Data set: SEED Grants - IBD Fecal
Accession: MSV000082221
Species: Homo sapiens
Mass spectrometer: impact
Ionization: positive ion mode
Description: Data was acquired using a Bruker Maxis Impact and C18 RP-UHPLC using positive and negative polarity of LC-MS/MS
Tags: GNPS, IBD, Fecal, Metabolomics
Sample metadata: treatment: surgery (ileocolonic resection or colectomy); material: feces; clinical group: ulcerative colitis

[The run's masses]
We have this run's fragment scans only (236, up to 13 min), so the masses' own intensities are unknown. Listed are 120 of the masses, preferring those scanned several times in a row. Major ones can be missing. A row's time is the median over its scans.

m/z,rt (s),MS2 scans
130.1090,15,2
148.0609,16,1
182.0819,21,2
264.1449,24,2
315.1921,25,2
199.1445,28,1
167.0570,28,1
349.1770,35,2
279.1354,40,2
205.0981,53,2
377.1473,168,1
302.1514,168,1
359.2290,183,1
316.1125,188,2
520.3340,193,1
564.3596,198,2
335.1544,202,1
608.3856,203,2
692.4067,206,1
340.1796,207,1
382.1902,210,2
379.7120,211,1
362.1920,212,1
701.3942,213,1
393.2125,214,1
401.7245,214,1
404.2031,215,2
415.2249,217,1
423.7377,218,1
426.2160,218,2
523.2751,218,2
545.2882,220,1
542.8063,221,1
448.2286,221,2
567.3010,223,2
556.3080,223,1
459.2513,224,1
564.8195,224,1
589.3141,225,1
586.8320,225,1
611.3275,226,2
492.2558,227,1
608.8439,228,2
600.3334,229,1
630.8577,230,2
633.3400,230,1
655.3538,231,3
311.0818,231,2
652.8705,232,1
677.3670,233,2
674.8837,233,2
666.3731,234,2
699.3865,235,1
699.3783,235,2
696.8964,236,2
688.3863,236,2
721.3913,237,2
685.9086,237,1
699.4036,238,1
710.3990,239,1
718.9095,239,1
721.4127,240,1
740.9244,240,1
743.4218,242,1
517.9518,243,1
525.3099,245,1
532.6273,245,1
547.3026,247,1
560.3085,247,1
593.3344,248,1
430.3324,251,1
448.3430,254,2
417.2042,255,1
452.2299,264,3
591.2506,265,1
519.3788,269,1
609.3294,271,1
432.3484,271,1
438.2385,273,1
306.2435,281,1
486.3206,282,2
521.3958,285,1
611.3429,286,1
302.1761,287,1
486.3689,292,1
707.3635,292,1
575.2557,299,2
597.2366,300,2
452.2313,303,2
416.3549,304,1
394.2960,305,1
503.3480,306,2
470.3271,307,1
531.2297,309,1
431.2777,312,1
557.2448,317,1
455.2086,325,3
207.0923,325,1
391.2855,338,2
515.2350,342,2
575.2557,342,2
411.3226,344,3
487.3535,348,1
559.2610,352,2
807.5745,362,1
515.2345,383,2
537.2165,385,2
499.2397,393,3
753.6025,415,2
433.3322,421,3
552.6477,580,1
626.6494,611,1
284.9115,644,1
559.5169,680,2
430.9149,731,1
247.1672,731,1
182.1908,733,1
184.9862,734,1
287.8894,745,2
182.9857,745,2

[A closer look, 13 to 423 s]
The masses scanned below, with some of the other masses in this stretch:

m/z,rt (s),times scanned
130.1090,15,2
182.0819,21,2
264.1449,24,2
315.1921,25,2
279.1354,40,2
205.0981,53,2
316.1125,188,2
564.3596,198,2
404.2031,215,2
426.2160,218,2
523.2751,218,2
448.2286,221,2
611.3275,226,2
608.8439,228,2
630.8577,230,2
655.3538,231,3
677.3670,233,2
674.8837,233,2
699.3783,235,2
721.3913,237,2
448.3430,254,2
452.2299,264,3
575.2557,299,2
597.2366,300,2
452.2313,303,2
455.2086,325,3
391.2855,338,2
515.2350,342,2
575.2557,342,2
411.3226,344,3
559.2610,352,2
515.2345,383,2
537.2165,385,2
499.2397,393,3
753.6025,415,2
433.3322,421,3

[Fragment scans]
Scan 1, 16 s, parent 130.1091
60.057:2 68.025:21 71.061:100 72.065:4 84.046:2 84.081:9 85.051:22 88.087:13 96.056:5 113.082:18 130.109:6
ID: Likely formula C4H11N5 ([M+H]+, ion C4H12N5+). Likely class: Organonitrogen compounds.
Peaks: m/z 130.109 C4H12N5+ precursor; m/z 113.082 C4H9N4+; m/z 88.087 C3H10N3+; m/z 71.061 C3H7N2+

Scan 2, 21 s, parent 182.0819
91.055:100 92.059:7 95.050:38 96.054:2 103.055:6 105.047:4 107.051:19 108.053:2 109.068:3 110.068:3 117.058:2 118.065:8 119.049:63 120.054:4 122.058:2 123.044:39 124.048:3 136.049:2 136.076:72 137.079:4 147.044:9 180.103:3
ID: Neutral formula C9H11NO3 ([M+H]+); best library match Tyrosine, SMILES NC(Cc1ccc(O)cc1)C(=O)O. The spectrum does not separate it from 3-Hydroxyphenylalanine (NC(Cc1cccc(O)c1)C(=O)O). Belongs to Organic acids and derivatives / Carboxylic acids and derivatives.
Peaks: m/z 147.044 C9H7O2+; m/z 136.076 C8H10NO+; m/z 123.044 C7H7O2+; m/z 119.049 C8H7O+; m/z 118.065 C8H8N+; m/z 103.055 C8H7+; m/z 95.050 C6H7O+; m/z 91.055 C7H7+

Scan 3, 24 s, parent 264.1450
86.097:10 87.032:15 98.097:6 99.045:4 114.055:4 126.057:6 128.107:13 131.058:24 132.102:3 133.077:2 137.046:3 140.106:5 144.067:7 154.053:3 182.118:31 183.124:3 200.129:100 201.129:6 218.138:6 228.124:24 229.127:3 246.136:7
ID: Likely formula C11H21NO6 ([M+H]+, ion C11H22NO6+). Likely class: Carboxylic acids and derivatives.
Chance of each structure for C11H21NO6 [M+H]+: CC(C)CC(NCC(=O)C(O)C(O)CO)C(=O)O 19%; CC(C)CC(NCC1(O)OCC(O)C1O)C(=O)O (in silico) 16%; something else 65%
Peaks: m/z 228.124 C11H18NO4+; m/z 218.138 C10H20NO4+; m/z 200.129 C10H18NO3+; m/z 182.118 C10H16NO2+; m/z 144.067 C6H10NO3+; m/z 128.107 C7H14NO+; m/z 98.097 C6H12N+; m/z 86.097 C5H12N+

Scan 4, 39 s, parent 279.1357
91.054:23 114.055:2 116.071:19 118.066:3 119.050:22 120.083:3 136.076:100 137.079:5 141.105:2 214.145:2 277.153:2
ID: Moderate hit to tyrosyl-proline, NC(Cc1ccc(O)cc1)C(=O)N1CCCC1C(=O)O; C14H18N2O4 as [M+H]+. The formula is firmer than the structure. Compound class: Organic acids and derivatives / Carboxylic acids and derivatives.
Peaks: m/z 136.076 C8H10NO+; m/z 119.050 C8H7O+; m/z 116.071 C5H10NO2+; m/z 114.055 C5H8NO2+; m/z 91.054 C7H7+

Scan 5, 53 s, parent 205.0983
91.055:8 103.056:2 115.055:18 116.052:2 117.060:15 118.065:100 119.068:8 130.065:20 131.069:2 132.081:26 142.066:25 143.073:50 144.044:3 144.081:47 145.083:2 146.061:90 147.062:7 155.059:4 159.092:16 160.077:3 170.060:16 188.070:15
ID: [M+H]+ of Tryptophan (C11H12N2O2); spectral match. NC(Cc1c[nH]c2ccccc12)C(=O)O. Class: Organoheterocyclic compounds / Indoles and derivatives.
Peaks: m/z 188.070 C11H10NO2+; m/z 170.060 C11H8NO+; m/z 159.092 C10H11N2+ tryptophan immonium; m/z 146.061 C9H8NO+; m/z 144.081 C10H10N+; m/z 143.073 C10H9N+•; m/z 142.066 C10H8N+; m/z 132.081 C9H10N+ from *Cc1c[nH]c2ccccc12; m/z 130.065 C9H8N+ indolylmethyl (quinolinium); m/z 118.065 C8H8N+ from *c1c[nH]c2ccccc12; m/z 115.055 C9H7+; m/z 91.055 C7H7+

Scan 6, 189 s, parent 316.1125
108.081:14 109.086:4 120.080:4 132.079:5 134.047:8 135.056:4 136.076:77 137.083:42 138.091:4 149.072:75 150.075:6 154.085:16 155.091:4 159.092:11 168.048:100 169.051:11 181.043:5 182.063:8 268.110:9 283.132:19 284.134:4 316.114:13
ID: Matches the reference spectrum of Omeprazole 4-desmethylthioether. Formula C16H17N3O2S, ion [M+H]+, structure COc1ccc2[nH]c(SCc3ncc(C)c(O)c3C)nc2c1. Stereochemistry is not determined. Belongs to Benzimidazoles.
Peaks: m/z 316.114 C16H18N3O2S+ precursor; m/z 283.132 C16H17N3O2+•; m/z 268.110 C15H14N3O2+; m/z 181.043 C8H9N2OS+ from *Sc1nc2cc(OC)ccc2[nH]1; m/z 168.048 C8H10NOS+ from *SCc1ncc(C)c(O)c1C; m/z 149.072 C8H9N2O+ from *c1nc2cc(OC)ccc2[nH]1; m/z 137.083 C8H11NO+•; m/z 136.076 C8H10NO+ from *Cc1ncc(C)c(O)c1C; m/z 108.081 C7H10N+

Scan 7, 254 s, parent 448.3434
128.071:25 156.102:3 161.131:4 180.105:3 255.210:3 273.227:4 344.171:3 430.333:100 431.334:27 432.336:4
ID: The ion is C27H46NO4+. Likely class: Steroids and steroid derivatives.
Peaks: m/z 430.333 C27H44NO3+; m/z 128.071 C6H10NO2+

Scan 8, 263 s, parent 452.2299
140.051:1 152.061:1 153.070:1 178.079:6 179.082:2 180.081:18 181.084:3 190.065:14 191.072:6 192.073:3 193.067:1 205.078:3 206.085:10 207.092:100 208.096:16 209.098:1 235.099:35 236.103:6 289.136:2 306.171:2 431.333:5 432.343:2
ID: Valeryl-4-hydroxyvalsartan, C24H29N5O4, [M+H]+, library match (level 2). SMILES CC(O)CCC(=O)N(Cc1ccc(-c2ccccc2-c2nn[nH]n2)cc1)C(C(=O)O)C(C)C. Class: Organic acids and derivatives > Carboxylic acids and derivatives.
Peaks: m/z 235.099 C14H11N4+ from *Cc1ccc(-c2ccccc2-c2nn[nH]n2)cc1; m/z 207.092 C14H11N2+; m/z 206.085 C14H10N2+•; m/z 205.078 C14H9N2+; m/z 190.065 C14H8N+; m/z 180.081 C13H10N+; m/z 153.070 C12H9+; m/z 140.051 C10H6N+

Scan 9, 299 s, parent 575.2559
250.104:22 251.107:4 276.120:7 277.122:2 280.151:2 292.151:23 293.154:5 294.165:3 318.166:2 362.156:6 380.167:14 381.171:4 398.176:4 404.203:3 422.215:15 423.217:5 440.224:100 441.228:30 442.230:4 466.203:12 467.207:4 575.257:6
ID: Formula C33H35FN2O6, ion [M+H]+. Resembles para-Hydroxyatorvastatin (C(Cn1c(-c2ccc(F)cc2)c(-c2ccccc2)c(C(=O)Nc2ccc(O)cc2)c1C(C)C)C(O)CC(O)CC(=O)O) but not peak for peak; possibly an isomer. The isomer ortho-Hydroxyatorvastatin (CC(C)c1c(C(=O)Nc2ccccc2O)c(-c2ccccc2)c(-c2ccc(F)cc2)n1CCC(O)CC(O)CC(=O)O) fits about as well.
Peaks: m/z 575.257 C33H36FN2O6+ precursor; m/z 294.165 C20H21FN+; m/z 292.151 C20H19FN+; m/z 280.151 C19H19FN+; m/z 276.120 C19H15FN+; m/z 250.104 C17H13FN+

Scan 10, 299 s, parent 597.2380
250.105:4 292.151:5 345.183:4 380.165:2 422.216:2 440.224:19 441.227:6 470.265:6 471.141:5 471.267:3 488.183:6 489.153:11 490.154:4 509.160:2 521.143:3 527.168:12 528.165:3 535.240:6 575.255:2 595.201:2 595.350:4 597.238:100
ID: Comes out with scan 9, and the two masses fit one molecule, C33H35FN2O6, as [M+H]+ there and [M+Na]+ here. Likely para-Hydroxyatorvastatin, CC(C)c1c(C(=O)Nc2ccc(O)cc2)c(-c2ccccc2)c(-c2ccc(F)cc2)n1CCC(O)CC(O)CC(=O)O (C33H35FN2O6, [M+Na]+). Likely class: Pyrroles. Another ion of the same compound would help confirm this.
Peaks: m/z 597.238 C33H35FN2NaO6+ precursor; m/z 535.240 C32H33FN2NaO3+; m/z 509.160 C29H25FNNaO5+•; m/z 470.265 C32H35FO2+•; m/z 292.151 C20H19FN+; m/z 250.105 C11H17NNaO4+

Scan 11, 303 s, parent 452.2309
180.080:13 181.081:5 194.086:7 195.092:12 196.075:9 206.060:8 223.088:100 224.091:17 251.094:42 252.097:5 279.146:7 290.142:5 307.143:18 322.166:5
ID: Likely formula C24H29N5O4 ([M+H]+, ion C24H30N5O4+). Likely class: Carboxylic acids and derivatives.
Chance of each structure for C24H29N5O4 [M+H]+: CCCCC(=O)N(Cc1ccc(-c2ccccc2-c2nn[nH]n2)c(O)c1)C(C(=O)O)C(C)C (in silico) 9%; Valeryl-4-hydroxyvalsartan, CC(O)CCC(=O)N(Cc1ccc(-c2ccccc2-c2nn[nH]n2)cc1)C(C(=O)O)C(C)C 4%; something else 87%
Peaks: m/z 322.166 C18H20N5O+; m/z 279.146 C13H19N4O3+; m/z 251.094 C14H11N4O+; m/z 223.088 C14H11N2O+; m/z 206.060 C14H8NO+; m/z 195.092 C13H11N2+

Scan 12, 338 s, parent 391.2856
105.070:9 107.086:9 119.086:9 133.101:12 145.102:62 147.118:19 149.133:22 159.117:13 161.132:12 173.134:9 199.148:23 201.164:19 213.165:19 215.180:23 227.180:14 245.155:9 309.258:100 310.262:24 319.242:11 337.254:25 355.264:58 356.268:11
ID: C24H38O4, seen as [M+H]+. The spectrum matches 12-Ketolithocholic acid, CC(CCC(=O)O)C1CCC2C3CCC4CC(O)CCC4(C)C3CC(=O)C12C (MSI level 2). Regioisomers cannot be ruled out by MS2. Compound class: Steroids and steroid derivatives.
Peaks: m/z 355.264 C24H35O2+; m/z 337.254 C24H33O+; m/z 319.242 C24H31+; m/z 309.258 C23H33+; m/z 245.155 C16H21O2+; m/z 227.180 C17H23+; m/z 215.180 C16H23+; m/z 213.165 C16H21+; m/z 201.164 C15H21+; m/z 199.148 C15H19+; m/z 173.134 C13H17+; m/z 161.132 C12H17+; m/z 159.117 C12H15+; m/z 149.133 C11H17+; m/z 147.118 C11H15+; m/z 145.102 C11H13+; m/z 133.101 C10H13+; m/z 119.086 C9H11+; m/z 107.086 C8H11+; m/z 105.070 C8H9+

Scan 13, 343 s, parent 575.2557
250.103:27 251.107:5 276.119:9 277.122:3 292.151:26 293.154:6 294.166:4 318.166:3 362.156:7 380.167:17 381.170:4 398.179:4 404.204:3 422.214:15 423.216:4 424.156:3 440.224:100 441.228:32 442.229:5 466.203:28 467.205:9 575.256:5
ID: Tentative: para-Hydroxyatorvastatin (C33H35FN2O6, [M+H]+), CC(C)c1c(C(=O)Nc2ccc(O)cc2)c(-c2ccccc2)c(-c2ccc(F)cc2)n1CCC(O)CC(O)CC(=O)O, or a close isomer. The isomer ortho-Hydroxyatorvastatin (CC(C)c1c(C(=O)Nc2ccccc2O)c(-c2ccccc2)c(-c2ccc(F)cc2)n1CCC(O)CC(O)CC(=O)O) fits about as well.
Peaks: m/z 575.256 C33H36FN2O6+ precursor; m/z 398.179 C23H25FNO4+; m/z 294.166 C20H21FN+; m/z 292.151 C20H19FN+; m/z 276.119 C19H15FN+; m/z 250.103 C17H13FN+

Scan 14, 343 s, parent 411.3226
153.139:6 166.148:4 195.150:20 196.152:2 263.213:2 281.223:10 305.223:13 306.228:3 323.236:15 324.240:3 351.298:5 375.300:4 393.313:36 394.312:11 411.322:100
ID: Best ion formula, uncertain: C23H43N2O4+.
Chance of each structure for C23H42N2O4 [M+H]+: CCNCC(O)(CCCCCCCC1CC=[N+]2C(CCC(O)C2C)C1)CC(=O)[O-] 15%; something else 85%
Peaks: m/z 411.322 C23H43N2O4+ precursor; m/z 393.313 C23H41N2O3+; m/z 375.300 C23H39N2O2+; m/z 323.236 C18H31N2O3+; m/z 281.223 C16H29N2O2+; m/z 263.213 C16H27N2O+; m/z 195.150 C11H19N2O+; m/z 153.139 C9H17N2+

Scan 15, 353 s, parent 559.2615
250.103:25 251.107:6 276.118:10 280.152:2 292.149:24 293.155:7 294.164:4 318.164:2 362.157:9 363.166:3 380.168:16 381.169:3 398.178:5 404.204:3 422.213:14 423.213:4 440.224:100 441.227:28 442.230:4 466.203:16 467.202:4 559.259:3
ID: Likely formula C33H35FN2O5 ([M+H]+, ion C33H36FN2O5+). Likely class: Pyrroles.
Peaks: m/z 559.259 C33H36FN2O5+ precursor; m/z 467.202 C31H28FO3+; m/z 423.213 C30H28FO+; m/z 362.157 C23H21FNO2+; m/z 292.149 C20H19FN+; m/z 276.118 C19H15FN+; m/z 250.103 C17H13FN+

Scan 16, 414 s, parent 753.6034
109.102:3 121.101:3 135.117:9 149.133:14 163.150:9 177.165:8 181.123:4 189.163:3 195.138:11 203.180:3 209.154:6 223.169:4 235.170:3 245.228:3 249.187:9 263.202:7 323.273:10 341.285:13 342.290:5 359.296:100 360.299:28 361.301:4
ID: The ion is C48H81O6+. Likely class: Steroids and steroid derivatives.
Peaks: m/z 359.296 C24H39O2+; m/z 341.285 C24H37O+; m/z 323.273 C24H35+; m/z 263.202 C17H27O2+; m/z 249.187 C16H25O2+; m/z 223.169 C14H23O2+; m/z 209.154 C13H21O2+; m/z 195.138 C12H19O2+; m/z 181.123 C11H17O2+; m/z 177.165 C13H21+; m/z 149.133 C11H17+; m/z 135.117 C10H15+

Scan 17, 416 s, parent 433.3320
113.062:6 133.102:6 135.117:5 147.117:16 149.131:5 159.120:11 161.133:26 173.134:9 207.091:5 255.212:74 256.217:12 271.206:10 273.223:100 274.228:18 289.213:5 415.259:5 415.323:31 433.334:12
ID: The ion is C27H45O4+.
Peaks: m/z 433.334 C27H45O4+ precursor; m/z 415.323 C27H43O3+; m/z 273.223 C19H29O+; m/z 271.206 C19H27O+; m/z 255.212 C19H27+; m/z 161.133 C12H17+; m/z 147.117 C11H15+; m/z 135.117 C10H15+; m/z 133.102 C10H13+

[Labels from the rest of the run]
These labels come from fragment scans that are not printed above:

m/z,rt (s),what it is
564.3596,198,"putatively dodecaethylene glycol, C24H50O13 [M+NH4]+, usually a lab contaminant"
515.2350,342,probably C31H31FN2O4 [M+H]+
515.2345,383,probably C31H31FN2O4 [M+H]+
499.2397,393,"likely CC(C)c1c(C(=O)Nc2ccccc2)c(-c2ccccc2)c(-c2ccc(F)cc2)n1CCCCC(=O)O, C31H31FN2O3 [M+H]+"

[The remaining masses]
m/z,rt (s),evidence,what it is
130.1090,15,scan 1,probably C4H11N5 [M+H]+
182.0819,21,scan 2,"putatively Tyrosine or an isomer, C9H11NO3 [M+H]+"
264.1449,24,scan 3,probably C11H21NO6 [M+H]+
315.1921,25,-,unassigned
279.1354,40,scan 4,"tentatively tyrosyl-proline or an isomer, C14H18N2O4 [M+H]+"
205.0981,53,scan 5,"putatively Tryptophan, C11H12N2O2 [M+H]+"
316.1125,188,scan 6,"putatively Omeprazole 4-desmethylthioether, C16H17N3O2S [M+H]+"
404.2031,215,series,"likely a PEG-type polymer or detergent, one of a series 44.026 Da apart in neutral mass"
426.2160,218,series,"likely a PEG-type polymer or detergent, one of a series 44.026 Da apart in neutral mass"
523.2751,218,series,"likely a PEG-type polymer or detergent, one of a series 44.026 Da apart in neutral mass"
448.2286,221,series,"likely a PEG-type polymer or detergent, one of a series 44.026 Da apart in neutral mass"
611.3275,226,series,"likely a PEG-type polymer or detergent, one of a series 44.026 Da apart in neutral mass"
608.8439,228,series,"likely a PEG-type polymer or detergent, one of a series 44.026 Da apart in neutral mass"
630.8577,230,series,"likely a PEG-type polymer or detergent, one of a series 44.026 Da apart in neutral mass"
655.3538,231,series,"likely a PEG-type polymer or detergent, one of a series 44.026 Da apart in neutral mass"
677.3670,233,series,"likely a PEG-type polymer or detergent, one of a series 44.026 Da apart in neutral mass"
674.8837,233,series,"likely a PEG-type polymer or detergent, one of a series 44.026 Da apart in neutral mass"
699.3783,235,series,"likely a PEG-type polymer or detergent, one of a series 44.026 Da apart in neutral mass"
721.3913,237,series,"likely a PEG-type polymer or detergent, one of a series 44.026 Da apart in neutral mass"
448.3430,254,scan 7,C27H46NO4+
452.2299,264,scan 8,"putatively Valeryl-4-hydroxyvalsartan, C24H29N5O4 [M+H]+"
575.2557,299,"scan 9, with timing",probably [M+H]+ of the molecule that gives 597.2366 (likely para-Hydroxyatorvastatin)
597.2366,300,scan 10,"likely para-Hydroxyatorvastatin, C33H35FN2O6 [M+Na]+"
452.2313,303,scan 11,probably C24H29N5O4 [M+H]+
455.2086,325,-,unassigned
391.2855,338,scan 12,"putatively 12-Ketolithocholic acid, C24H38O4 [M+H]+"
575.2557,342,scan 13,"tentatively para-Hydroxyatorvastatin or an isomer, C33H35FN2O6 [M+H]+"
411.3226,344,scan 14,tentatively C23H43N2O4+
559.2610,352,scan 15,probably C33H35FN2O5 [M+H]+
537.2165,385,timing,probably [M+Na]+ of the molecule that gives 515.2345 (C31H31FN2O4)
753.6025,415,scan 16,C48H81O6+
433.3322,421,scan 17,C27H45O4+

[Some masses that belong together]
- At 300 s, 2 masses probably come from one molecule, likely para-Hydroxyatorvastatin (C33H35FN2O6): 597.2366 [M+Na]+ and 575.2557 [M+H]+.
- At 383 s, 2 masses probably come from one molecule, C31H31FN2O4: 515.2345 [M+H]+ and 537.2165 [M+Na]+.